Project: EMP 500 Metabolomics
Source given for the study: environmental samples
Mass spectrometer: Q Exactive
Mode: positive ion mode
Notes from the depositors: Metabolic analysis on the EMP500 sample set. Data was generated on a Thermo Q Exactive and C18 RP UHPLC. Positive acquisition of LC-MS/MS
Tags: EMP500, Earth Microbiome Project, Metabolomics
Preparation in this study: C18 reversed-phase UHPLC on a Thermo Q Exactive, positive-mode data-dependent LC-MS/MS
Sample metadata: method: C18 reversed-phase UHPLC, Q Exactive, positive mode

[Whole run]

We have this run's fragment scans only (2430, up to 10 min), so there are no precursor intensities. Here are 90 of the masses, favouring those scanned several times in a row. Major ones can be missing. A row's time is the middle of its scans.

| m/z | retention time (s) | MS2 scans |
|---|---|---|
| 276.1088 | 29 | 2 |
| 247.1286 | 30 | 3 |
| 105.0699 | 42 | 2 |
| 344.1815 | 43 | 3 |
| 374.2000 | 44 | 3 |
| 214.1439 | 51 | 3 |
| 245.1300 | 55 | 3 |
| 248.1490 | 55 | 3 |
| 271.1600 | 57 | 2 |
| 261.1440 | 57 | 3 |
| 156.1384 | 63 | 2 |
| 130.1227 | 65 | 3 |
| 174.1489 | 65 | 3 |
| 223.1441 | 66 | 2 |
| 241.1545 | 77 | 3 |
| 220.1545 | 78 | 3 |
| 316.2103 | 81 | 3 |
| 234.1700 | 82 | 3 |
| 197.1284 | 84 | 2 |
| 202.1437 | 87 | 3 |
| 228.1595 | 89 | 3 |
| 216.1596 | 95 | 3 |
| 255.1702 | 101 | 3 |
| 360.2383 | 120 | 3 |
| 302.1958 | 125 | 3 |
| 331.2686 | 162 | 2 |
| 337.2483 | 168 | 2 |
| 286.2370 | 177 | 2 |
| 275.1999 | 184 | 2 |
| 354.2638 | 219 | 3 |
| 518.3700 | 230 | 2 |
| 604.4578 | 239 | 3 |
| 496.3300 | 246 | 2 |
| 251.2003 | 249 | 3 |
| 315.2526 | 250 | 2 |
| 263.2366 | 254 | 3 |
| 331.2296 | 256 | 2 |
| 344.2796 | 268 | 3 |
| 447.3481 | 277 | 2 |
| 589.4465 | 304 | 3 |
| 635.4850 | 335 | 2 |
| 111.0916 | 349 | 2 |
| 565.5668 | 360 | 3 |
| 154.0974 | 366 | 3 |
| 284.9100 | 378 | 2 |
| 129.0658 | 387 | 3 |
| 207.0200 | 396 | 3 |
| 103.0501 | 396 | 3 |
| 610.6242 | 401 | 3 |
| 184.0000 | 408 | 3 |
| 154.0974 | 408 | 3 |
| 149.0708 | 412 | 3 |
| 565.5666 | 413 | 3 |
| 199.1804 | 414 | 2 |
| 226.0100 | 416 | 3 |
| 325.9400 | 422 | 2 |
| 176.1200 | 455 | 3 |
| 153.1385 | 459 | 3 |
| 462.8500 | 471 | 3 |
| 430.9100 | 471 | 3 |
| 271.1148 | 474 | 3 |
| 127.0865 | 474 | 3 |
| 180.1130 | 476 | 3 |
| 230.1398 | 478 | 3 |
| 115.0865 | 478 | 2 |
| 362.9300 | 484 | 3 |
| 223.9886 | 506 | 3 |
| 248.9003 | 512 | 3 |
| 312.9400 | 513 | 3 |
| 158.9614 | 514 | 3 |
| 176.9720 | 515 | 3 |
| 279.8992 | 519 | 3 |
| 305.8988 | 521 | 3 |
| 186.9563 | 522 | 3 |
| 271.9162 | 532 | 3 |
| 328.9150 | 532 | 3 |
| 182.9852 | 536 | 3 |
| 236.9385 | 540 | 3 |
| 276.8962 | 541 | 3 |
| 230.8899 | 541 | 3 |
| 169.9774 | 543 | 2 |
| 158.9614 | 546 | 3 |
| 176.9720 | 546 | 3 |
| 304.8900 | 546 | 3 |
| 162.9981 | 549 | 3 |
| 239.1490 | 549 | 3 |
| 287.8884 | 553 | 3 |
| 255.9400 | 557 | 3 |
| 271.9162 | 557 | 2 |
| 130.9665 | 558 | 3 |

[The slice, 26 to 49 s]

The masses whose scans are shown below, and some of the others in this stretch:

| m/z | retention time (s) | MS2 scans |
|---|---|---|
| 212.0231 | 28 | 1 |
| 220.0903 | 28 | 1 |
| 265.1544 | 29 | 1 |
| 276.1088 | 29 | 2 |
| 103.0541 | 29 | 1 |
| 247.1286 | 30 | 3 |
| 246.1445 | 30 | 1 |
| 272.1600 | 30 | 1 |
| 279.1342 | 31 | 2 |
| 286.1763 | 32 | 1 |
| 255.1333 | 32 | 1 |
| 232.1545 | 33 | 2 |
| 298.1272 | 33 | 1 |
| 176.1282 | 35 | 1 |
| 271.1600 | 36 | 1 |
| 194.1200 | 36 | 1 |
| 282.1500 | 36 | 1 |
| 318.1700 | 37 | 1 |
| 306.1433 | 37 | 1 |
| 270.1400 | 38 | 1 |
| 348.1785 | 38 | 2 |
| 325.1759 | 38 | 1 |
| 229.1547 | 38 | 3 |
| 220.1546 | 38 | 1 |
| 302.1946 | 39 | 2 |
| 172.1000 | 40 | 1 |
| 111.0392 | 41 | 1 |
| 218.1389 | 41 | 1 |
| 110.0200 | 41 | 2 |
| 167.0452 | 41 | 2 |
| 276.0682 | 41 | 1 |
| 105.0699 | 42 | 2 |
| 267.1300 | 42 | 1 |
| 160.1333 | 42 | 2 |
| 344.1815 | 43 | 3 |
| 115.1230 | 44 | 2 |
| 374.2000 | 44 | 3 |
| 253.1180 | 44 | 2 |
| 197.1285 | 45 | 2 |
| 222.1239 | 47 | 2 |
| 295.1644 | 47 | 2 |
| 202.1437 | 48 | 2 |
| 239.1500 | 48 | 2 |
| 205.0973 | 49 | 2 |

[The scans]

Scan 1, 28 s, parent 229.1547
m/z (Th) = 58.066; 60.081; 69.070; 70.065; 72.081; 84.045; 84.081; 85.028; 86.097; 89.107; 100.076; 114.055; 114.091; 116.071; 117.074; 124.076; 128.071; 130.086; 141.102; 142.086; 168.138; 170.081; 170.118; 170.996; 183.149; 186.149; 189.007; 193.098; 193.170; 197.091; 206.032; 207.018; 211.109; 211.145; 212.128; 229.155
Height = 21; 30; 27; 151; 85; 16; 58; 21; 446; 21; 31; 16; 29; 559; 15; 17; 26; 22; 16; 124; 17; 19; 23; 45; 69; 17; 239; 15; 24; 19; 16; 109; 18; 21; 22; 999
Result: Composition C11H21N2O3+; not identified further.
Annotated peaks: 60.081 C3H10N+; 69.070 C5H9+; 70.065 C4H8N+; 72.081 C4H10N+; 84.081 C5H10N+; 86.097 C5H12N+; 100.076 C5H10NO+; 114.091 C6H12NO+; 116.071 C5H10NO2+; 128.071 C6H10NO2+; 130.086 C6H12NO2+ loss of C5H9NO; 142.086 C7H12NO2+ loss of C4H9NO; 170.118 C9H16NO2+ loss of C2H5NO; 183.149 C10H19N2O+ loss of CH2O2; 229.155 C11H21N2O3+ (precursor)

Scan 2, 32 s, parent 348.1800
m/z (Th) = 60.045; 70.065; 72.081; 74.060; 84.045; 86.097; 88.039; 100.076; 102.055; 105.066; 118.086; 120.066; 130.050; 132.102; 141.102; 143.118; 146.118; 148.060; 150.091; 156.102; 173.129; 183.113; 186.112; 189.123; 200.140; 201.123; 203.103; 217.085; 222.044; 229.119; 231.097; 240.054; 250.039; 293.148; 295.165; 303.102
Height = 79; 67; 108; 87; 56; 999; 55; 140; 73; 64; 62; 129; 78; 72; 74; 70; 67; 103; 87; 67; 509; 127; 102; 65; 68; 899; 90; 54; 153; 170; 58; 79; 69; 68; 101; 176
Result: Best ion formula, uncertain: C19H26NO5+. This scan alone may not settle the call. Some main peaks are unassigned, so the spectrum may be mixed.

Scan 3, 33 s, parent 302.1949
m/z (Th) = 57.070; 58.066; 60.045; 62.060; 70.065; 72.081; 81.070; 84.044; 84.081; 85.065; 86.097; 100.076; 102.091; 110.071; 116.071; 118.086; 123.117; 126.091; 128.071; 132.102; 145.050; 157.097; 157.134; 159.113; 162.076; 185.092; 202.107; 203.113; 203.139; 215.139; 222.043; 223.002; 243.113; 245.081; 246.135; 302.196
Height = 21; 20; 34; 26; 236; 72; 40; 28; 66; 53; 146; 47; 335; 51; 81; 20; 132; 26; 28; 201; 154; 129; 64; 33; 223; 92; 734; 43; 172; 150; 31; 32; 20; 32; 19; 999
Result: [M+H]+ of C15H27NO5; best candidate, uncertain: CC1(C)CC(O)CC(C)(C)N1CCOC(=O)CCC(=O)O.
Annotated peaks: 60.045 C2H6NO+; 70.065 C4H8N+; 72.081 C4H10N+; 81.070 C6H9+; 84.081 C5H10N+; 85.065 C5H9O+; 86.097 C5H12N+; 100.076 C5H10NO+; 102.091 C5H12NO+; 116.071 C5H10NO2+; 123.117 C9H15+; 132.102 C6H14NO2+; 145.050 C6H9O4+; 162.076 C6H12NO4+; 202.107 C9H16NO4+; 302.196 C15H28NO5+ (precursor)
Ranked candidates for C15H27NO5 [M+H]+: CC1(C)CC(O)CC(C)(C)N1CCOC(=O)CCC(=O)O 54%; CC1(C)CC(O)CC(C)(C)N1CCOC(=O)CCOC=O 4%; other 42%

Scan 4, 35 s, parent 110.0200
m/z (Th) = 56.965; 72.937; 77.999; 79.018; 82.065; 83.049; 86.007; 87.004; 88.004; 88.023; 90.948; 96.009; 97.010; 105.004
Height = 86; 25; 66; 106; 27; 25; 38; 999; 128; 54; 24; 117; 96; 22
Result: Likely inorganic or metal-containing ion. This scan alone may not settle the call.

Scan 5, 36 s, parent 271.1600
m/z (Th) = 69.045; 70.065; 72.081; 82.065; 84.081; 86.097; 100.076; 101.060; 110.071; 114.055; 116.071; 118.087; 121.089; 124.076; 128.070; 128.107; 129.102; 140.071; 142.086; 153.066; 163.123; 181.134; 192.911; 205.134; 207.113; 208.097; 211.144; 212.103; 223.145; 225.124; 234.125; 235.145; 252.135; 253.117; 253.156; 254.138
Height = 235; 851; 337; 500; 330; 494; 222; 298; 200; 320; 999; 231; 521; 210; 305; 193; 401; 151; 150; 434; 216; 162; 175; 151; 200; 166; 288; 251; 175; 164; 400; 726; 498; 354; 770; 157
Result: Fragments with one fitting formula: 163.123 C10H15N2+, 128.107 C7H14NO+, 86.097 C5H12N+, 84.081 C5H10N+, 82.065 C5H8N+, 72.081 C4H10N+, 70.065 C4H8N+, 69.045 C3H5N2+. Often a marker: 86.097 (leucine or isoleucine immonium), 84.081 (lysine or pipecolate immonium), 70.065 (proline immonium); isomers are possible.

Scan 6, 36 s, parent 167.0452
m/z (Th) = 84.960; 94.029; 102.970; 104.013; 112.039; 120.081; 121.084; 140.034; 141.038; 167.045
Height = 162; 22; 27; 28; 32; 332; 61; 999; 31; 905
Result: C7H7N2O3+; most likely C7H6N2O3 as [M+H]+. No structure assigned.
Annotated peaks: 140.034 C6H6NO3+ loss of HCN; 167.045 C7H7N2O3+ (precursor)
Ranked candidates for C7H6N2O3 [M+H]+: 6-carbamoylpyridine-2-carboxylic acid, NC(=O)c1cccc(C(=O)O)n1 12%; 2-carbamoylpyridine-4-carboxylic acid, NC(=O)c1cc(C(=O)O)ccn1 8%; other 80%

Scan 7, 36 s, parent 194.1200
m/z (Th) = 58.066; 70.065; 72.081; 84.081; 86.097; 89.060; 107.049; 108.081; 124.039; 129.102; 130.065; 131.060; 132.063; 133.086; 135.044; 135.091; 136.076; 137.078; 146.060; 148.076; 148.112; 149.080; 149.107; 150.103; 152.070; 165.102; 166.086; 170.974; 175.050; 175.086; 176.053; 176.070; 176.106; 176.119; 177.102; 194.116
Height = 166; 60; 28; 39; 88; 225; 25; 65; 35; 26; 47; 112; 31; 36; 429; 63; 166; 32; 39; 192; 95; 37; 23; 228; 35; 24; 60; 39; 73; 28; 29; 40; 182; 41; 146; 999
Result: Fragments with one fitting formula: 89.060 C4H9O2+, 86.097 C5H12N+, 72.081 C4H10N+, 58.066 C3H8N+. Often a marker: 89.060 (polyethylene glycol unit), 86.097 (leucine or isoleucine immonium); isomers are possible.

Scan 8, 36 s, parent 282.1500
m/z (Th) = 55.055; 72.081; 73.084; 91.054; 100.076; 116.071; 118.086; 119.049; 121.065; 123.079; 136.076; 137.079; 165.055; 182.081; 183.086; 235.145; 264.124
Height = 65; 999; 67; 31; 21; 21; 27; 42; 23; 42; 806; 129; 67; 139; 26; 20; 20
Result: Fragments with one fitting formula: 136.076 C8H10NO+, 72.081 C4H10N+, 55.055 C4H7+. Often a marker: 136.076 (tyrosine immonium); isomers are possible. Formula candidates: C18H20NO2+ 0.12.

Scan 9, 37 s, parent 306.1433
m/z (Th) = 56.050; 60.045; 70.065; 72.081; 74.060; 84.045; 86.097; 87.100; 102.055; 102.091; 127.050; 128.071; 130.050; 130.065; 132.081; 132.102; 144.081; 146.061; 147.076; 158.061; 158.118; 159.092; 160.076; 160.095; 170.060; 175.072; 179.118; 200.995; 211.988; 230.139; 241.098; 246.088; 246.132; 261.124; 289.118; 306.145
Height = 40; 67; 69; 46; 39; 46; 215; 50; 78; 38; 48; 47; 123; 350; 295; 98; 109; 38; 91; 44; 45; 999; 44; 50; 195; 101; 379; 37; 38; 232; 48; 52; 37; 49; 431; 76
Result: C15H20N3O4+; most likely C15H19N3O4 as [M+H]+. No structure assigned.
Annotated peaks: 56.050 C3H6N+; 60.045 C2H6NO+; 70.065 C4H8N+; 72.081 C4H10N+; 84.045 C4H6NO+; 86.097 C5H12N+; 102.055 C4H8NO2+; 127.050 C5H7N2O2+; 128.071 C6H10NO2+; 130.050 C5H8NO3+; 130.065 C9H8N+; 132.081 C9H10N+; 132.102 C6H14NO2+; 144.081 C10H10N+; 147.076 C5H11N2O3+; 158.061 C10H8NO+; 158.118 C8H16NO2+; 159.092 C10H11N2+; 160.076 C10H10NO+; 170.060 C11H8NO+; 175.072 C6H11N2O4+; 179.118 C10H15N2O+; 241.098 C14H13N2O2+; 246.088 C12H12N3O3+ loss of C3H8O; 261.124 C14H17N2O3+ loss of CH3NO; 289.118 C15H17N2O4+ loss of NH3; 306.145 C15H20N3O4+ (precursor)

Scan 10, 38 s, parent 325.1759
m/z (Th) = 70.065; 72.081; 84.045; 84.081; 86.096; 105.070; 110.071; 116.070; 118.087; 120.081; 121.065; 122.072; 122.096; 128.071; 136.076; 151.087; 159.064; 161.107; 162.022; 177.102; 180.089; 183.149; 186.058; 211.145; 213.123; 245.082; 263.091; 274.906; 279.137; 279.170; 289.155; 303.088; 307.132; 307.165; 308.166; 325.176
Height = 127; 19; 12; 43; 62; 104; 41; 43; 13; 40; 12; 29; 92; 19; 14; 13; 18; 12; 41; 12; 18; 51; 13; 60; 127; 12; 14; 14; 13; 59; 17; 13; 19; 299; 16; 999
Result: Best ion formula, uncertain: C16H25N2O5+.
Annotated peaks: 70.065 C4H8N+; 72.081 C4H10N+; 84.081 C5H10N+; 86.096 C5H12N+; 105.070 C8H9+; 116.070 C5H10NO2+; 118.087 C5H12NO2+; 120.081 C8H10N+; 121.065 C8H9O+; 122.096 C8H12N+; 128.071 C6H10NO2+; 136.076 C8H10NO+; 151.087 C8H11N2O+; 161.107 C10H13N2+; 177.102 C10H13N2O+; 183.149 C10H19N2O+; 211.145 C11H19N2O2+; 213.123 C10H17N2O3+; 279.170 C15H23N2O3+ loss of CH2O2; 289.155 C16H21N2O3+ loss of 2 H2O; 307.165 C16H23N2O4+ loss of H2O; 325.176 C16H25N2O5+ (precursor)
Ranked candidates for C16H24N2O5 [M+H]+: CC12C(=O)N(C(CCCCN)C(=O)O)C(=O)C1(C)C1CCC2O1 11%; CNCCCC(C(=O)O)N1C(=O)C2(C)C3CCC(O3)C2(C)C1=O (in silico) 5%; other 84%

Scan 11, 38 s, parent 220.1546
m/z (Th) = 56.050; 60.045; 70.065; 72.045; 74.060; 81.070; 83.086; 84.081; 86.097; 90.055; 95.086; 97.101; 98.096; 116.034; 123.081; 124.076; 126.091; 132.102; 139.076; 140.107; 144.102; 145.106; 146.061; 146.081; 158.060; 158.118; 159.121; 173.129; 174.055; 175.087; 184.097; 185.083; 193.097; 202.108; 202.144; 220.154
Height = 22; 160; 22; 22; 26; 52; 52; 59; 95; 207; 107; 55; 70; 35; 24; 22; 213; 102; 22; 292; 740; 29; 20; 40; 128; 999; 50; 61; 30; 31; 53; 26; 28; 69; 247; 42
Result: Composition C10H22NO4+; not identified further.
Annotated peaks: 60.045 C2H6NO+; 81.070 C6H9+; 83.086 C6H11+; 84.081 C5H10N+; 86.097 C5H12N+; 90.055 C3H8NO2+; 95.086 C7H11+; 97.101 C7H13+; 98.096 C6H12N+; 126.091 C7H12NO+; 132.102 C6H14NO2+ loss of C4H8O2; 140.107 C8H14NO+; 144.102 C7H14NO2+ loss of C3H8O2; 158.118 C8H16NO2+ loss of C2H6O2; 202.144 C10H20NO3+ loss of H2O; 220.154 C10H22NO4+ (precursor)

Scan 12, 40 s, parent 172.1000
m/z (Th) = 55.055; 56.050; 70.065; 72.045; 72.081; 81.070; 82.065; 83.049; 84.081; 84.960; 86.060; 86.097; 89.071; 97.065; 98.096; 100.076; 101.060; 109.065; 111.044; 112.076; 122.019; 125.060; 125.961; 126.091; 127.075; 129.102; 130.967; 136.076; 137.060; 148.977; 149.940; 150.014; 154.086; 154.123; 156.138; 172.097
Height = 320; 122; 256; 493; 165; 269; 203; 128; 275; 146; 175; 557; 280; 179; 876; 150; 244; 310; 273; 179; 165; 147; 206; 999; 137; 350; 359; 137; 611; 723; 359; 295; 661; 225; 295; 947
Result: No confident match or formula.

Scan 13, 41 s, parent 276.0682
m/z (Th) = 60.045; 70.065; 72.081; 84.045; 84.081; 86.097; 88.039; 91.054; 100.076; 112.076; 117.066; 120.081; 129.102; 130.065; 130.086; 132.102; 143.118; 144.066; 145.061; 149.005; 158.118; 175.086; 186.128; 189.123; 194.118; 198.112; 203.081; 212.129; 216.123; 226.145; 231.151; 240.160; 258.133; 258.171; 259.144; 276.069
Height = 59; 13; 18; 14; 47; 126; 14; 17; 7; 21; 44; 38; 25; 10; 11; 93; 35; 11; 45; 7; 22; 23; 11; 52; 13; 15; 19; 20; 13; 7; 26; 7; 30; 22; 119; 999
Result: Best ion formula, uncertain: C8H15NNaO8+. This ion alone may not settle the call.

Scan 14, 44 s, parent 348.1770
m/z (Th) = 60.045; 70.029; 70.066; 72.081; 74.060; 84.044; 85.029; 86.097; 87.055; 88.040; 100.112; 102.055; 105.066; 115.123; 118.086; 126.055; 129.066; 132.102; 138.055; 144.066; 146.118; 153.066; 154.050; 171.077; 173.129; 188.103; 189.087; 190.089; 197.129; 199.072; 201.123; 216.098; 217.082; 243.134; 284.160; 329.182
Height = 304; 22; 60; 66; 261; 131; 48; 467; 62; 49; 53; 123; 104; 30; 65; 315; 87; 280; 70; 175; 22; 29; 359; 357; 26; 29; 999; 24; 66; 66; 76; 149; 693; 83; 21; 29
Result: C14H26N3O7+; most likely C14H25N3O7 as [M+H]+. No structure assigned. This scan alone may not settle the call.
Annotated peaks: 60.045 C2H6NO+; 70.066 C4H8N+; 72.081 C4H10N+; 74.060 C3H8NO+; 84.044 C4H6NO+; 85.029 C4H5O2+; 86.097 C5H12N+; 87.055 C3H7N2O+; 88.040 C3H6NO2+; 100.112 C6H14N+; 102.055 C4H8NO2+; 105.066 C3H9N2O2+; 118.086 C5H12NO2+; 126.055 C6H8NO2+; 129.066 C5H9N2O2+; 132.102 C6H14NO2+; 138.055 C7H8NO2+; 144.066 C6H10NO3+; 154.050 C7H8NO3+; 171.077 C7H11N2O3+; 189.087 C7H13N2O4+; 197.129 C10H17N2O2+; 199.072 C8H11N2O4+; 201.123 C9H17N2O3+; 216.098 C8H14N3O4+; 217.082 C8H13N2O5+; 243.134 C11H19N2O4+
Ranked candidates for C14H25N3O7 [M+H]+: Asp-Thr-Leu, CC(C)CC(NC(=O)C(NC(=O)C(N)CC(=O)O)C(C)O)C(=O)O 8%; Asp-Thr-Ile, CCC(C)C(NC(=O)C(NC(=O)C(N)CC(=O)O)C(C)O)C(=O)O 7%; other 85%

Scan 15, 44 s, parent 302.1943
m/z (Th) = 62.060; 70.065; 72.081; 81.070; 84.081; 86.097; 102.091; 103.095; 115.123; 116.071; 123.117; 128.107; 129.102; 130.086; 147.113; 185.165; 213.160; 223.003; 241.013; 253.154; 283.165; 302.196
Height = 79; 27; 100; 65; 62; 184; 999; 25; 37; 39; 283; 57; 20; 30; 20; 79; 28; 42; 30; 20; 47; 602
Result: Best ion formula, uncertain: C15H28NO5+.
Annotated peaks: 62.060 C2H8NO+; 72.081 C4H10N+; 81.070 C6H9+; 84.081 C5H10N+; 86.097 C5H12N+; 102.091 C5H12NO+; 123.117 C9H15+; 128.107 C7H14NO+; 302.196 C15H28NO5+ (precursor)
Ranked candidates for C15H27NO5 [M+H]+: CC1(C)CC(OC(=O)CCC(=O)O)CC(C)(C)N1CCO 18%; CCON1C(C)(C)CC(OC(=O)CCC(=O)O)CC1(C)C 5%; other 77%

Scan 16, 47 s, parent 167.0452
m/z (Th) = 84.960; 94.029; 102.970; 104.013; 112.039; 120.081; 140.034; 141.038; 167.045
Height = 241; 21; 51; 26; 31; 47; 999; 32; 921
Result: C7H7N2O3+; most likely C7H6N2O3 as [M+H]+. No structure assigned.
Annotated peaks: 140.034 C6H6NO3+ loss of HCN; 167.045 C7H7N2O3+ (precursor)
Ranked candidates for C7H6N2O3 [M+H]+: 6-carbamoylpyridine-2-carboxylic acid, NC(=O)c1cccc(C(=O)O)n1 12%; 2-carbamoylpyridine-4-carboxylic acid, NC(=O)c1cc(C(=O)O)ccn1 8%; other 80%

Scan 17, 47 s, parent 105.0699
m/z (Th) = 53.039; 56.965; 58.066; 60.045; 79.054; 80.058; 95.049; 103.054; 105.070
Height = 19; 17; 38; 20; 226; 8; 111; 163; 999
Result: Composition C8H9+; not identified further.

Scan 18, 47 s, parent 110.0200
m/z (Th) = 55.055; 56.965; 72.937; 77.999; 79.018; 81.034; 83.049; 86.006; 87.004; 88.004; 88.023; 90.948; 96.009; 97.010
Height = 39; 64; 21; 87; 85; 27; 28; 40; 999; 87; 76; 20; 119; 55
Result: Likely inorganic or metal-containing ion. This scan alone may not settle the call.

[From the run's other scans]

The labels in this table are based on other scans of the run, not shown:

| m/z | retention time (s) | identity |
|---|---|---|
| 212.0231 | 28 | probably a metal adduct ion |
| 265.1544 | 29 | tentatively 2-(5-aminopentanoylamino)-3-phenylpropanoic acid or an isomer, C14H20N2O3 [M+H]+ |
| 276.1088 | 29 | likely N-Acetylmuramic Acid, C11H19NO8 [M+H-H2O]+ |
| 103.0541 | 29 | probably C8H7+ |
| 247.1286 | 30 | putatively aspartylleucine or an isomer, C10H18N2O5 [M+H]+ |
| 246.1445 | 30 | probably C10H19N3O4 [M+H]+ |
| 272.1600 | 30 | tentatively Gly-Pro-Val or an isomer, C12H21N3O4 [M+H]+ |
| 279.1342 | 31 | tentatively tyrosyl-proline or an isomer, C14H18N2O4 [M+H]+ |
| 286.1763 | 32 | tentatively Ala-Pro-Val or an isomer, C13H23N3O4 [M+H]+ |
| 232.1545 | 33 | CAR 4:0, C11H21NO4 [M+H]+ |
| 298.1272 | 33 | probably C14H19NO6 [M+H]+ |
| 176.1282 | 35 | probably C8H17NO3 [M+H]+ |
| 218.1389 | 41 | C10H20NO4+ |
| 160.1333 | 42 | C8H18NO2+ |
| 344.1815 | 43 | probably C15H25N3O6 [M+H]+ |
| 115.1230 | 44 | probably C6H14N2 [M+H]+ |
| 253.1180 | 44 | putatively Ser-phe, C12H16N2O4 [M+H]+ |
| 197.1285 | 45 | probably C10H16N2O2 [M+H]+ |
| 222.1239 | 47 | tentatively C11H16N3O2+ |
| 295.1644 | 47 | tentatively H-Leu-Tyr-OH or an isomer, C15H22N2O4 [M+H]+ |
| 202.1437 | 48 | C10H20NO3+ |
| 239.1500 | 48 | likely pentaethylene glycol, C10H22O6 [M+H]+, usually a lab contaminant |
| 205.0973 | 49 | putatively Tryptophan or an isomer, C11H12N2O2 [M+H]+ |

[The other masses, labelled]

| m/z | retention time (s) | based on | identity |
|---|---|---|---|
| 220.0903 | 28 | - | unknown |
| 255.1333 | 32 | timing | probably [M+H-NH3]+ of the molecule that gives 272.1600 (tentatively Gly-Pro-Val or an isomer) |
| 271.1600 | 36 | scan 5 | unknown |
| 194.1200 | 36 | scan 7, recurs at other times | unknown (perhaps background, or a peak's tail) |
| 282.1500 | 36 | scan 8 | unknown |
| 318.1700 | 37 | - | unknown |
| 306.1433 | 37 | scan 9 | probably C15H19N3O4 [M+H]+ |
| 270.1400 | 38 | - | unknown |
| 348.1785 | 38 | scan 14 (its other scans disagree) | probably C14H25N3O7 [M+H]+ |
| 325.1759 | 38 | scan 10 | tentatively C16H25N2O5+ |
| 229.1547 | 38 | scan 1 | C11H21N2O3+ |
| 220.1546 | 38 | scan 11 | C10H22NO4+ |
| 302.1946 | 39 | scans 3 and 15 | tentatively CC1(C)CC(O)CC(C)(C)N1CCOC(=O)CCC(=O)O, C15H27NO5 [M+H]+, usually a lab contaminant |
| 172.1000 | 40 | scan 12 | unknown |
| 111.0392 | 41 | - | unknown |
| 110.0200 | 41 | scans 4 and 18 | probably an inorganic or metal-containing ion |
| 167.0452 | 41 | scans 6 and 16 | probably C7H6N2O3 [M+H]+ |
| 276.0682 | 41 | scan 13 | tentatively C8H15NNaO8+ |
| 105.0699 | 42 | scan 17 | probably C8H9+ |
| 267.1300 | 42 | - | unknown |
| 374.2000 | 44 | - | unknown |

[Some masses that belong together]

- At 30 s, 2 masses probably come from one molecule, tentatively Gly-Pro-Val or an isomer (C12H21N3O4): 272.1600 [M+H]+ and 255.1333 [M+H-NH3]+.